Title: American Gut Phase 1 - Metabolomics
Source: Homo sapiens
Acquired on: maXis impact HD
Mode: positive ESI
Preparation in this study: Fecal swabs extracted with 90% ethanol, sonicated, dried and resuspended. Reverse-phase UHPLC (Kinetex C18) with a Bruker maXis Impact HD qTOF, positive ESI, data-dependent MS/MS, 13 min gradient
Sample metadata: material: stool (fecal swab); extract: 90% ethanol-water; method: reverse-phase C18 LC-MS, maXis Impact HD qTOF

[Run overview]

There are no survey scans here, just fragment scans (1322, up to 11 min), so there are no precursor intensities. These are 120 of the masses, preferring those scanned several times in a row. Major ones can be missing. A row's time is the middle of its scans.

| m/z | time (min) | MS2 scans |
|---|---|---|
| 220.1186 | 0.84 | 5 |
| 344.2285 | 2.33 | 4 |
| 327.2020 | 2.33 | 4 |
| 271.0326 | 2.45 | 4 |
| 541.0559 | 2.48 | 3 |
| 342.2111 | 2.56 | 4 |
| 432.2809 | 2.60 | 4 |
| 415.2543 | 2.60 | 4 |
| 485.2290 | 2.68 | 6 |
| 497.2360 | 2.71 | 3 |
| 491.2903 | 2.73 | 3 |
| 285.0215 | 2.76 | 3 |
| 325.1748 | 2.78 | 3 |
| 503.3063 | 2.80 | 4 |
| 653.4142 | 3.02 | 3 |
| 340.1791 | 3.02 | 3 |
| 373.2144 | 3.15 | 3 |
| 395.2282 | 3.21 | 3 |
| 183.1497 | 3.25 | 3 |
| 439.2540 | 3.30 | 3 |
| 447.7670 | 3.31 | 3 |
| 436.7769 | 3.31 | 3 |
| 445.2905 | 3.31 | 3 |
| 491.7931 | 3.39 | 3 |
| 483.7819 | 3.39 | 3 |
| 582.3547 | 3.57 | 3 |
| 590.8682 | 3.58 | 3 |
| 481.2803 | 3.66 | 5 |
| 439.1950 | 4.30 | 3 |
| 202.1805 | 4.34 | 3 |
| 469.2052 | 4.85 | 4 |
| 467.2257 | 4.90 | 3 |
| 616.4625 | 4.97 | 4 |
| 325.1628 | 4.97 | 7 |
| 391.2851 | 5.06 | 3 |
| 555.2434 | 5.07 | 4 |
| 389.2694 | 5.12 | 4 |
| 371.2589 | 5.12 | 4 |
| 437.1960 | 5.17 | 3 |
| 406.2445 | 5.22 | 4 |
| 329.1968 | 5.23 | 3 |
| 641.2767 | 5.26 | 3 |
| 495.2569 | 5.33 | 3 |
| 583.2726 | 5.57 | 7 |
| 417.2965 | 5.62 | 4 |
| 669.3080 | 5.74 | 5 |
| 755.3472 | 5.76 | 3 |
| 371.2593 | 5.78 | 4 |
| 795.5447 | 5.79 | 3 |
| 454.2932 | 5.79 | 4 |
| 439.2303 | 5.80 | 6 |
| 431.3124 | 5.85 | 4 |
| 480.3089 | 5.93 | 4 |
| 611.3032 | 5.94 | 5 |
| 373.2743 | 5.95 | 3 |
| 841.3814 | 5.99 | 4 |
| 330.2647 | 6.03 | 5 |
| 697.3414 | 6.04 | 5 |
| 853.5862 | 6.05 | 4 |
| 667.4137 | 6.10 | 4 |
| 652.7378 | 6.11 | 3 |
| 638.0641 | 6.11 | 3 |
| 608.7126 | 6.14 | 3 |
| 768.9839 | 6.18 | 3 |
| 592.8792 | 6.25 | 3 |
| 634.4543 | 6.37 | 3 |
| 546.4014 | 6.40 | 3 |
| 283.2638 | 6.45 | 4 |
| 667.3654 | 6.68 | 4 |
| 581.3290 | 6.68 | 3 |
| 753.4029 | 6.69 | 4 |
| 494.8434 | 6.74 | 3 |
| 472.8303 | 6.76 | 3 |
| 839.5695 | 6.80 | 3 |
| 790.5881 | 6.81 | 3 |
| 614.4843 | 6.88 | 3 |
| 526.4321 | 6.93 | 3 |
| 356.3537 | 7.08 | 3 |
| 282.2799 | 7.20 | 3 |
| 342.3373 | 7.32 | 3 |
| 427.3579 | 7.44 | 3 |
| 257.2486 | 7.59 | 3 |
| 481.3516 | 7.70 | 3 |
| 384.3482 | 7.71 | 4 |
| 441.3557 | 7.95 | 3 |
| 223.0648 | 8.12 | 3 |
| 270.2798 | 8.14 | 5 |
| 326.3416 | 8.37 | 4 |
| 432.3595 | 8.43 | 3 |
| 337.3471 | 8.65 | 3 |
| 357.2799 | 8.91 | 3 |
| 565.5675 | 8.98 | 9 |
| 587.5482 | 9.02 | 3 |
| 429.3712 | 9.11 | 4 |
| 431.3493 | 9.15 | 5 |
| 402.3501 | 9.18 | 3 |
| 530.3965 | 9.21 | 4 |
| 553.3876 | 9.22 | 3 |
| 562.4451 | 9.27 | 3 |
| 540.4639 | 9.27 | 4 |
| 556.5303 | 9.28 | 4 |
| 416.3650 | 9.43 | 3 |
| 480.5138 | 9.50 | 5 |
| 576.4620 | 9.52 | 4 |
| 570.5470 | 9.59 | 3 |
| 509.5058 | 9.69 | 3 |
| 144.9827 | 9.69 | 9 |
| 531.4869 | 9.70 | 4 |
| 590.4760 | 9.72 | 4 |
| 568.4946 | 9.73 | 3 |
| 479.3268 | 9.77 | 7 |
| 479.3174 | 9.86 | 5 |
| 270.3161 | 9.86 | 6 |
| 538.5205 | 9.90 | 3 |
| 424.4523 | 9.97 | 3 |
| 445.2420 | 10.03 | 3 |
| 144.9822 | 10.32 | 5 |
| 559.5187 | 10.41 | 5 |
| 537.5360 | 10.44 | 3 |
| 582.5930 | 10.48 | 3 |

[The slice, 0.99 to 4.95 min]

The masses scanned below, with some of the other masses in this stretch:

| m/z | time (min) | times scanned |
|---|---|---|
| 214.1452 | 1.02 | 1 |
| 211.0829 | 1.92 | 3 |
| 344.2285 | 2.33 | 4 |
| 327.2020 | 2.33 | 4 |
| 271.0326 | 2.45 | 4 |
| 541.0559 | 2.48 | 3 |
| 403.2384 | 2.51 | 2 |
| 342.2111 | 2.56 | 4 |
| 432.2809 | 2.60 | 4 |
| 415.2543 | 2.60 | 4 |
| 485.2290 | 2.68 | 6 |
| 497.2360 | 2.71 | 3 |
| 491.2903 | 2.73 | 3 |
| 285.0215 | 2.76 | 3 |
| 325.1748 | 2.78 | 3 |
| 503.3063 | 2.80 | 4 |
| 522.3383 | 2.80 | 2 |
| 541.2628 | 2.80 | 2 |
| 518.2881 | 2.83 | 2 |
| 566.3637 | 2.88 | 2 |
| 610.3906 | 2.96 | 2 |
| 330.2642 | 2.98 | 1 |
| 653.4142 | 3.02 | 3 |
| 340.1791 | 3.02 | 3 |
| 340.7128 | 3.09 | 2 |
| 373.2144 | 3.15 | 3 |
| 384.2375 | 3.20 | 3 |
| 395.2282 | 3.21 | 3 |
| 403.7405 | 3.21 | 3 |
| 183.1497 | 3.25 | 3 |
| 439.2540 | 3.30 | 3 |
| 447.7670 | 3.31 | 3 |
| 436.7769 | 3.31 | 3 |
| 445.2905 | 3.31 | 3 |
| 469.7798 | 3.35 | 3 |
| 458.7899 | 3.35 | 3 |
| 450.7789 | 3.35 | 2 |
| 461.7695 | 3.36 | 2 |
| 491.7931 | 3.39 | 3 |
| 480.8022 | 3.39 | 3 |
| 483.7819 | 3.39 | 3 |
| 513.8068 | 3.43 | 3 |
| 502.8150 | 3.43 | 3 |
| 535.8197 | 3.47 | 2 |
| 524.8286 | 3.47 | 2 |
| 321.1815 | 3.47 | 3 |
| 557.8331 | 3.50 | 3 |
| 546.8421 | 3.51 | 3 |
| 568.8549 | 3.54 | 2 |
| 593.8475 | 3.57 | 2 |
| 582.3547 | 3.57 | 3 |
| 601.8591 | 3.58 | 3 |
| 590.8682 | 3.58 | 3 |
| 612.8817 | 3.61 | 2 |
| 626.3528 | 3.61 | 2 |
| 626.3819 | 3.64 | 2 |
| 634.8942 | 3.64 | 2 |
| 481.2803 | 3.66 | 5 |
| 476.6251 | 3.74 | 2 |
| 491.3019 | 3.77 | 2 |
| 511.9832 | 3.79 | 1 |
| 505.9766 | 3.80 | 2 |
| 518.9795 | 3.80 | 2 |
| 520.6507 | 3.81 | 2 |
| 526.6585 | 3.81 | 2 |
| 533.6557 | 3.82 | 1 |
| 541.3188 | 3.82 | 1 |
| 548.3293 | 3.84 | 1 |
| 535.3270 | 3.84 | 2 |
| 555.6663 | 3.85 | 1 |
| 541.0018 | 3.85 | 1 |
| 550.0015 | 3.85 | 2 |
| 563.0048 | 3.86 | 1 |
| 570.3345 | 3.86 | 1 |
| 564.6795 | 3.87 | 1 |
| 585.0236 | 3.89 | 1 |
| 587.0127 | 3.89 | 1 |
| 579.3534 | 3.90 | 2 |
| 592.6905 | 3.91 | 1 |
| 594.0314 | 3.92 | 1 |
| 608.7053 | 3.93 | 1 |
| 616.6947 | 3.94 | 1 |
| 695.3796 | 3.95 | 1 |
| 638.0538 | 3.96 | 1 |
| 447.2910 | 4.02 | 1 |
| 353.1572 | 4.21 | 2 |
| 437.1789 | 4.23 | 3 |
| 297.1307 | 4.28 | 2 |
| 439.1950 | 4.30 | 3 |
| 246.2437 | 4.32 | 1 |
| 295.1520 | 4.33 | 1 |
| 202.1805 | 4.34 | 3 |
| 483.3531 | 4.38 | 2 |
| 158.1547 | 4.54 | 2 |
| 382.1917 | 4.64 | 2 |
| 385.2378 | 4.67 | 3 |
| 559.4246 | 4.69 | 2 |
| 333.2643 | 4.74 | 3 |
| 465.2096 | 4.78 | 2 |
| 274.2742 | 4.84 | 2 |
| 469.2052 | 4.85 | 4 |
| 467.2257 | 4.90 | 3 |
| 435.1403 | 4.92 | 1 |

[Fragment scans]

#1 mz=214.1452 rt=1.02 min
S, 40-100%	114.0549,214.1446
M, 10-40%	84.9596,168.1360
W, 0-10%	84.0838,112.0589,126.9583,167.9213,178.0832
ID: Ion formula C11H20NO3+; adduct and structure open. A better scan would help confirm this. (p = 0.90).
Fragment ions: m/z 214.1446 C11H20NO3+ (precursor); m/z 114.0549 C5H8NO2+ (loss of C6H12O)

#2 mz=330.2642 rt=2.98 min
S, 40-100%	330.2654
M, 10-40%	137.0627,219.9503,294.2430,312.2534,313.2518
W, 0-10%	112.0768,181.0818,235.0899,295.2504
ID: Ion formula C18H36NO4+; adduct and structure open.

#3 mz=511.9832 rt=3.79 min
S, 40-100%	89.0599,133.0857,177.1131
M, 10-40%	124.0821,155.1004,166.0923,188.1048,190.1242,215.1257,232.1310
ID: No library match. No confident formula. Fragments with one fitting formula: 89.0599 C4H9O2+. Possible markers: 89.0599 (polyethylene glycol unit).

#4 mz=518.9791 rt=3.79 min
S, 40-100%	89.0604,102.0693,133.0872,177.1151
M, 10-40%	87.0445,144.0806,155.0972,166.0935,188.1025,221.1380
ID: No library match. No confident formula. Fragments with one fitting formula: 144.0806 C10H10N+, 89.0604 C4H9O2+, 87.0445 C4H7O2+. Possible markers: 89.0604 (polyethylene glycol unit).

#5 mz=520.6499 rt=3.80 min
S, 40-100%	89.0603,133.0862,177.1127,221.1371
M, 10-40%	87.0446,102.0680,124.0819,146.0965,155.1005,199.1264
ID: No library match. No confident formula. Fragments with one fitting formula: 146.0965 C10H12N+, 89.0603 C4H9O2+, 87.0446 C4H7O2+. Possible markers: 89.0603 (polyethylene glycol unit).

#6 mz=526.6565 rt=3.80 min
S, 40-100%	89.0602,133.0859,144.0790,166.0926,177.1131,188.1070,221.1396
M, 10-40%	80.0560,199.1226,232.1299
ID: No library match. No confident formula. Fragments with one fitting formula: 89.0602 C4H9O2+. Possible markers: 89.0602 (polyethylene glycol unit).

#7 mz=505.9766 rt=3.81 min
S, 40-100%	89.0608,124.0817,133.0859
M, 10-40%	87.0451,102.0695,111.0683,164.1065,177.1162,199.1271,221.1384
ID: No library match. No confident formula. Fragments with one fitting formula: 89.0608 C4H9O2+, 87.0451 C4H7O2+. Possible markers: 89.0608 (polyethylene glycol unit).

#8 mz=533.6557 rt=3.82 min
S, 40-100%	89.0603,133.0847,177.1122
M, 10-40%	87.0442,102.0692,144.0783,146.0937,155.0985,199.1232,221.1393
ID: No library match. No confident formula. Fragments with one fitting formula: 89.0603 C4H9O2+, 87.0442 C4H7O2+. Possible markers: 89.0603 (polyethylene glycol unit).

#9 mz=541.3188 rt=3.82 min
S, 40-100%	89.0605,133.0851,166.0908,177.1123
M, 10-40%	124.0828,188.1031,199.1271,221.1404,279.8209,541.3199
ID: Tentative composition C25H49O12+. A better scan would help confirm this.

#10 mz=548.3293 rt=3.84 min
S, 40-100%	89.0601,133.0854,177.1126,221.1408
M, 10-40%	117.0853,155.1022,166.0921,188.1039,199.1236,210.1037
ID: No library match. No confident formula. Fragments with one fitting formula: 89.0601 C4H9O2+. Possible markers: 89.0601 (polyethylene glycol unit).

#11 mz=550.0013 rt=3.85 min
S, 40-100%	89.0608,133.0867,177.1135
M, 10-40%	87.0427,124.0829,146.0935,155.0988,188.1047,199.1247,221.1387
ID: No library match. No confident formula. Fragments with one fitting formula: 89.0608 C4H9O2+. Possible markers: 89.0608 (polyethylene glycol unit).

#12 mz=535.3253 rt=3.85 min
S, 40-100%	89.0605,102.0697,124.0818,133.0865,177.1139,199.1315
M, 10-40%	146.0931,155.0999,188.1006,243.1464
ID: Tentative composition C30H47O8+. A better scan would help confirm this.

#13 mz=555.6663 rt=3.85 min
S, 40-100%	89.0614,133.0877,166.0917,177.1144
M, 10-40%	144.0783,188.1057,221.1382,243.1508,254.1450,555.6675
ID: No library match. No confident formula.

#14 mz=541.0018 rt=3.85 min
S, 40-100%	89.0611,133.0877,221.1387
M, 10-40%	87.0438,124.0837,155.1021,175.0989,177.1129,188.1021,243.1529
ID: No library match. No confident formula. Fragments with one fitting formula: 87.0438 C4H7O2+.

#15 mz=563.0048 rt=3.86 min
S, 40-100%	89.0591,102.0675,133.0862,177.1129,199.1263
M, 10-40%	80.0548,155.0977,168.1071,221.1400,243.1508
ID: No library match. No confident formula. Fragments with one fitting formula: 89.0591 C4H9O2+. Possible markers: 89.0591 (polyethylene glycol unit).

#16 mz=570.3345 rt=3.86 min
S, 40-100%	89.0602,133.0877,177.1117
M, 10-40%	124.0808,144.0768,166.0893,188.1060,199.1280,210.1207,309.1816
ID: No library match. No confident formula. Fragments with one fitting formula: 144.0768 C5H10N3O2+, 89.0602 C4H9O2+. Possible markers: 89.0602 (polyethylene glycol unit).

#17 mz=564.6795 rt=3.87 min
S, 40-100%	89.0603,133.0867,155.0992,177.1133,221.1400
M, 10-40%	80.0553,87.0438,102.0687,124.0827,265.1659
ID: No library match. No confident formula. Fragments with one fitting formula: 89.0603 C4H9O2+, 87.0438 C4H7O2+. Possible markers: 89.0603 (polyethylene glycol unit).

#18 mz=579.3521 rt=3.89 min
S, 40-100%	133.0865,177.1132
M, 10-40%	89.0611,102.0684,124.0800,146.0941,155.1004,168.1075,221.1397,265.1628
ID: Tentative composition C32H51O9+. A better scan would help confirm this. (p = 0.87)

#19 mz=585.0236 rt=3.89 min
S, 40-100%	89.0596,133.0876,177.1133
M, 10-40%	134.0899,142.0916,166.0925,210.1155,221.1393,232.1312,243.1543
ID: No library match. No confident formula. Fragments with one fitting formula: 89.0596 C4H9O2+. Possible markers: 89.0596 (polyethylene glycol unit).

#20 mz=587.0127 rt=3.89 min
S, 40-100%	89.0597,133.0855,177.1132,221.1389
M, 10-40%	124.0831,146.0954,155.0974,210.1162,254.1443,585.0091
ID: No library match. No confident formula. Fragments with one fitting formula: 89.0597 C4H9O2+. Possible markers: 89.0597 (polyethylene glycol unit).

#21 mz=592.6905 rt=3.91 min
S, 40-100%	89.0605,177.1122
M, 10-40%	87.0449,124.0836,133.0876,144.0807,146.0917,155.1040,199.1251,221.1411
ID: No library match. No confident formula. Fragments with one fitting formula: 144.0807 C10H10N+, 89.0605 C4H9O2+, 87.0449 C4H7O2+. Possible markers: 89.0605 (polyethylene glycol unit).

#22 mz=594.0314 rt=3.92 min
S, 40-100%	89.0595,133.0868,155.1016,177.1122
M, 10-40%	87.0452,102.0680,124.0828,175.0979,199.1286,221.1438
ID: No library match. No confident formula. Fragments with one fitting formula: 89.0595 C4H9O2+, 87.0452 C4H7O2+. Possible markers: 89.0595 (polyethylene glycol unit).

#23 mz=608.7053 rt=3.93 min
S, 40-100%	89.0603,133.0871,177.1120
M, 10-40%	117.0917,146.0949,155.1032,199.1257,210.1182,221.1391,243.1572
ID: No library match. No confident formula. Fragments with one fitting formula: 117.0917 C6H13O2+, 89.0603 C4H9O2+. Possible markers: 89.0603 (polyethylene glycol unit).

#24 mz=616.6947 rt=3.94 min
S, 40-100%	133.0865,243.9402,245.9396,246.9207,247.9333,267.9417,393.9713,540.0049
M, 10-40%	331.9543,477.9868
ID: Reads as inorganic or metal-containing ion. (p = 0.65)

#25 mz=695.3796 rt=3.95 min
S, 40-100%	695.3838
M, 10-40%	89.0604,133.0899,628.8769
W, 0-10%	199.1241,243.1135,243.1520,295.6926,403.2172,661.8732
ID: Tentative composition C31H60NaO15+. This ion alone may not settle the call.

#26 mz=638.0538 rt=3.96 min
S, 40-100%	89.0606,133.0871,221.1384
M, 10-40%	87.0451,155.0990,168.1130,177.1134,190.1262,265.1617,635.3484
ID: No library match. No confident formula. Fragments with one fitting formula: 168.1130 C8H14N3O+, 89.0606 C4H9O2+, 87.0451 C4H7O2+. Possible markers: 89.0606 (polyethylene glycol unit).

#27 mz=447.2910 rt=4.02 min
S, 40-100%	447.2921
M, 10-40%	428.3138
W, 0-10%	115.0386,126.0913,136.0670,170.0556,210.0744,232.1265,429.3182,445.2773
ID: Tentative composition C21H44NaO8+. This ion alone may not settle the call.

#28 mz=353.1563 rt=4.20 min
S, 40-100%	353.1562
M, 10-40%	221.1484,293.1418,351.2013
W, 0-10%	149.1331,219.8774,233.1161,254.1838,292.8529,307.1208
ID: Tentative composition C16H26NaO7+. A better scan would help confirm this.

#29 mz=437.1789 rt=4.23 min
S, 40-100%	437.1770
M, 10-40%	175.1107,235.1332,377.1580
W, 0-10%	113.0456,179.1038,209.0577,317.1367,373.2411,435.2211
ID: Tentative composition C20H30NaO9+.

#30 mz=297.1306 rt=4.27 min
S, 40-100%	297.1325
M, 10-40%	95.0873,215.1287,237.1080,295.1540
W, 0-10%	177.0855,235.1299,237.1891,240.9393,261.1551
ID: Ion formula C13H22NaO6+; adduct and structure open. A better scan would help confirm this.

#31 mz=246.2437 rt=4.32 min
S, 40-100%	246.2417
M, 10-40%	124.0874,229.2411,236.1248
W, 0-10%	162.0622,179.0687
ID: Tentative composition C14H32NO2+.

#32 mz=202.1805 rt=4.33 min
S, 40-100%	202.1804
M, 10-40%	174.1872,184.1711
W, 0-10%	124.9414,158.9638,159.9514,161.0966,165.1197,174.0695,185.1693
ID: Ion C11H24NO2+, likely [M+H]+ of C11H23NO2; structure open.

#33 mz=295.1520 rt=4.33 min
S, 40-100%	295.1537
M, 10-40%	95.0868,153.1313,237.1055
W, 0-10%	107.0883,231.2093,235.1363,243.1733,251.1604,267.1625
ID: Tentative composition C14H24NaO5+. A better scan would help confirm this.

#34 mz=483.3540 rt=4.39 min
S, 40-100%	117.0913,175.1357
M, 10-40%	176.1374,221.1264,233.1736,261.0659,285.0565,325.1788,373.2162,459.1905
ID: Tentative composition C24H51O9+. Much of the strong signal is not assigned to this ion.

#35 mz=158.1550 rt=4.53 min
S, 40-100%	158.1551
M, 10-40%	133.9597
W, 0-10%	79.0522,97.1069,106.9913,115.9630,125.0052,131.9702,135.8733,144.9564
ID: Tentative composition C9H20NO+. A better scan would help confirm this.

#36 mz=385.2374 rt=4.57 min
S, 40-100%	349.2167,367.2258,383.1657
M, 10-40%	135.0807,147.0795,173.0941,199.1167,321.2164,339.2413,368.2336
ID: Tentative composition C24H33O4+.

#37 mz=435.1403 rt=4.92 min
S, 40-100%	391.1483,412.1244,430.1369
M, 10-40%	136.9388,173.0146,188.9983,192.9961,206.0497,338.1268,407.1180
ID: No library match. No confident formula.

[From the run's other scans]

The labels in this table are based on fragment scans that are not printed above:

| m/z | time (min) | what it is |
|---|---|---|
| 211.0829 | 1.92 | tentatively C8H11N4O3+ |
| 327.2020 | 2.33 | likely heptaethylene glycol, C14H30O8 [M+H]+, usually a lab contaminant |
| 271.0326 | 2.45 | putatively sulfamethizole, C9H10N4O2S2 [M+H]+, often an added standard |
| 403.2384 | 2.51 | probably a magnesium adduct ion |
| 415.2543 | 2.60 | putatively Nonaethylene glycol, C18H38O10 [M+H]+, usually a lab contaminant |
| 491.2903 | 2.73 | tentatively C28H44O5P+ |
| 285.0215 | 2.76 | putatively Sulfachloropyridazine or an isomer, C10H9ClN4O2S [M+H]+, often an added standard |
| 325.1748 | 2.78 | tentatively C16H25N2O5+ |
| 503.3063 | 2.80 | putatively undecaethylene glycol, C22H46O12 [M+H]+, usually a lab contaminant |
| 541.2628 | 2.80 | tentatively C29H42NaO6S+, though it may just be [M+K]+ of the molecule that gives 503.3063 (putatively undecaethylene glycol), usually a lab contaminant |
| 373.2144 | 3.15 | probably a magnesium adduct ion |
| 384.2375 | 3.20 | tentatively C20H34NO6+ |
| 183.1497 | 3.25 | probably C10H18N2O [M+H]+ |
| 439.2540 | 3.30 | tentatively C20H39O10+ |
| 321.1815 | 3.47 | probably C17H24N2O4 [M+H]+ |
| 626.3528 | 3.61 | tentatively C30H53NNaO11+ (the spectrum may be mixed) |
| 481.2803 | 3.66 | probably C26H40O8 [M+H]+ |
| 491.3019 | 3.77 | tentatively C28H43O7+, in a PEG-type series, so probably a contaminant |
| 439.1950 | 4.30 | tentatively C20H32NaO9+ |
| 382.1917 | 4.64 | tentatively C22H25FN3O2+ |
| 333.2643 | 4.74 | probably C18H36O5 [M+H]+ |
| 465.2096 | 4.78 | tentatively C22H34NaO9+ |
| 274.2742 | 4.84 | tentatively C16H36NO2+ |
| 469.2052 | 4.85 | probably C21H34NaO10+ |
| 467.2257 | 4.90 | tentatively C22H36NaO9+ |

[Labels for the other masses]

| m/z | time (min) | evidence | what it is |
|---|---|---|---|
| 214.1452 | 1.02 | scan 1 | probably C11H20NO3+ |
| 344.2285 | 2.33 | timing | probably [M+NH4]+ of the molecule that gives 327.2020 (likely heptaethylene glycol), usually a lab contaminant |
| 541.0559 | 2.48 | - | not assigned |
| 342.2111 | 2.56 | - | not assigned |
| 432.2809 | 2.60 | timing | probably [M+NH4]+ of the molecule that gives 415.2543 (putatively Nonaethylene glycol), usually a lab contaminant |
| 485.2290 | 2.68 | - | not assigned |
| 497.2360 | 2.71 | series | likely a PEG-type polymer or detergent, in a series 44.026 Da apart in neutral mass |
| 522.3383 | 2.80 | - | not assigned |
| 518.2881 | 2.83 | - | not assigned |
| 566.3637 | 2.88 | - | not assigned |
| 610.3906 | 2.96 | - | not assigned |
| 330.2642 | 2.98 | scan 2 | probably C18H36NO4+ |
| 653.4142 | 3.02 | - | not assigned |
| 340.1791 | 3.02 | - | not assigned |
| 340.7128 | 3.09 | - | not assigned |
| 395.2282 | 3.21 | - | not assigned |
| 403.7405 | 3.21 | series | likely a PEG-type polymer or detergent, in a series 44.026 Da apart in neutral mass |
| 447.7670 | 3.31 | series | likely a PEG-type polymer or detergent, in a series 44.026 Da apart in neutral mass |
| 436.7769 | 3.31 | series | likely a PEG-type polymer or detergent, in a series 44.026 Da apart in neutral mass |
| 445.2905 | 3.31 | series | likely a PEG-type polymer or detergent, in a series 44.026 Da apart in neutral mass |
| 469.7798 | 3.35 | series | likely a PEG-type polymer or detergent, in a series 44.026 Da apart in neutral mass |
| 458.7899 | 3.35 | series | likely a PEG-type polymer or detergent, in a series 44.026 Da apart in neutral mass |
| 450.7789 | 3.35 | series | likely a PEG-type polymer or detergent, in a series 44.026 Da apart in neutral mass |
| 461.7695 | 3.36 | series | likely a PEG-type polymer or detergent, in a series 44.026 Da apart in neutral mass |
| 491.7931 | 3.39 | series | likely a PEG-type polymer or detergent, in a series 44.026 Da apart in neutral mass |
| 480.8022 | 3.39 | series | likely a PEG-type polymer or detergent, in a series 44.026 Da apart in neutral mass |
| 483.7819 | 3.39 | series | likely a PEG-type polymer or detergent, in a series 44.026 Da apart in neutral mass |
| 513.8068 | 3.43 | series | likely a PEG-type polymer or detergent, in a series 44.026 Da apart in neutral mass |
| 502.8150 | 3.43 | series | likely a PEG-type polymer or detergent, in a series 44.026 Da apart in neutral mass |
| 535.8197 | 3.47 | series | likely a PEG-type polymer or detergent, in a series 44.026 Da apart in neutral mass |
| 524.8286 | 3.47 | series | likely a PEG-type polymer or detergent, in a series 44.026 Da apart in neutral mass |
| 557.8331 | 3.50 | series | likely a PEG-type polymer or detergent, in a series 44.026 Da apart in neutral mass |
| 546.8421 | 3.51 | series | likely a PEG-type polymer or detergent, in a series 44.026 Da apart in neutral mass |
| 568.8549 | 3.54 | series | likely a PEG-type polymer or detergent, in a series 44.026 Da apart in neutral mass |
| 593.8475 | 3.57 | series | likely a PEG-type polymer or detergent, in a series 44.026 Da apart in neutral mass |
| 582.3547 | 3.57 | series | likely a PEG-type polymer or detergent, in a series 44.026 Da apart in neutral mass |
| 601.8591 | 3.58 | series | likely a PEG-type polymer or detergent, in a series 44.026 Da apart in neutral mass |
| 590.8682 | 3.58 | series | likely a PEG-type polymer or detergent, in a series 44.026 Da apart in neutral mass |
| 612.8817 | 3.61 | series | likely a PEG-type polymer or detergent, in a series 44.026 Da apart in neutral mass |
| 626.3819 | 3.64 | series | likely a PEG-type polymer or detergent, in a series 44.026 Da apart in neutral mass |
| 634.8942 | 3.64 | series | likely a PEG-type polymer or detergent, in a series 44.026 Da apart in neutral mass |
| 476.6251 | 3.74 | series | likely a PEG-type polymer or detergent, in a series 44.026 Da apart in neutral mass |
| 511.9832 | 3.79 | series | likely a PEG-type polymer or detergent, in a series 44.026 Da apart in neutral mass |
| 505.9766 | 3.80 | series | likely a PEG-type polymer or detergent, in a series 44.026 Da apart in neutral mass |
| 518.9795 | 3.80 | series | likely a PEG-type polymer or detergent, in a series 44.026 Da apart in neutral mass |
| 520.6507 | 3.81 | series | likely a PEG-type polymer or detergent, in a series 44.026 Da apart in neutral mass |
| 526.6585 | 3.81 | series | likely a PEG-type polymer or detergent, in a series 44.026 Da apart in neutral mass |
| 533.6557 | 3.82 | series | likely a PEG-type polymer or detergent, in a series 44.026 Da apart in neutral mass |
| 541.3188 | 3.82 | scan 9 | tentatively C25H49O12+ |
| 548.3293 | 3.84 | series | likely a PEG-type polymer or detergent, in a series 44.026 Da apart in neutral mass |
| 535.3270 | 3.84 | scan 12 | tentatively C30H47O8+, in a PEG-type series, so probably a contaminant |
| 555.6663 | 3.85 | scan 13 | not assigned |
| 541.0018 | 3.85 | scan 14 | not assigned |
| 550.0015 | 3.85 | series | likely a PEG-type polymer or detergent, in a series 44.026 Da apart in neutral mass |
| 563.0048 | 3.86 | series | likely a PEG-type polymer or detergent, in a series 44.026 Da apart in neutral mass |
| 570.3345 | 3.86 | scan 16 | not assigned |
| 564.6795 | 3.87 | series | likely a PEG-type polymer or detergent, in a series 44.026 Da apart in neutral mass |
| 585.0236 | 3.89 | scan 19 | not assigned |
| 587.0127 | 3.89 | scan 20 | not assigned |
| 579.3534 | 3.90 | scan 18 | tentatively C32H51O9+, in a PEG-type series, so probably a contaminant |
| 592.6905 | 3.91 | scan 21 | not assigned |
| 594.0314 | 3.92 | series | likely a PEG-type polymer or detergent, in a series 44.026 Da apart in neutral mass |
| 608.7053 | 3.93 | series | likely a PEG-type polymer or detergent, in a series 44.026 Da apart in neutral mass |
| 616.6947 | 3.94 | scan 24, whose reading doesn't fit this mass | not assigned |
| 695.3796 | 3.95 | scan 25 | tentatively C31H60NaO15+ |
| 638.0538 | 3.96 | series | likely a PEG-type polymer or detergent, in a series 44.026 Da apart in neutral mass |
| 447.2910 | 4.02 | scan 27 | tentatively C21H44NaO8+ |
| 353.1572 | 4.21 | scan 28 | tentatively C16H26NaO7+ |
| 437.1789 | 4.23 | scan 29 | tentatively C20H30NaO9+ |
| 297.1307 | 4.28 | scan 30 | probably C13H22NaO6+ |
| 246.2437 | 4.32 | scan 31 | tentatively C14H32NO2+ |
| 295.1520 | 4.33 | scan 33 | tentatively C14H24NaO5+ |
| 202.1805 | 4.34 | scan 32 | probably C11H23NO2 [M+H]+ |
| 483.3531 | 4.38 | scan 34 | tentatively C24H51O9+ (the spectrum may be mixed) |
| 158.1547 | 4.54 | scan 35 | tentatively C9H20NO+ |
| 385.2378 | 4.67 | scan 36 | tentatively C24H33O4+ |
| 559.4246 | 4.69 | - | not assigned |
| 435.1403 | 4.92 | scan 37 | not assigned |

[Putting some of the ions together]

- At 2.33 min, 2 masses probably come from one molecule, likely heptaethylene glycol (C14H30O8), usually a lab contaminant: 327.2020 [M+H]+ and 344.2285 [M+NH4]+.
- At 2.60 min, 2 masses probably come from one molecule, putatively Nonaethylene glycol (C18H38O10), usually a lab contaminant: 415.2543 [M+H]+ and 432.2809 [M+NH4]+.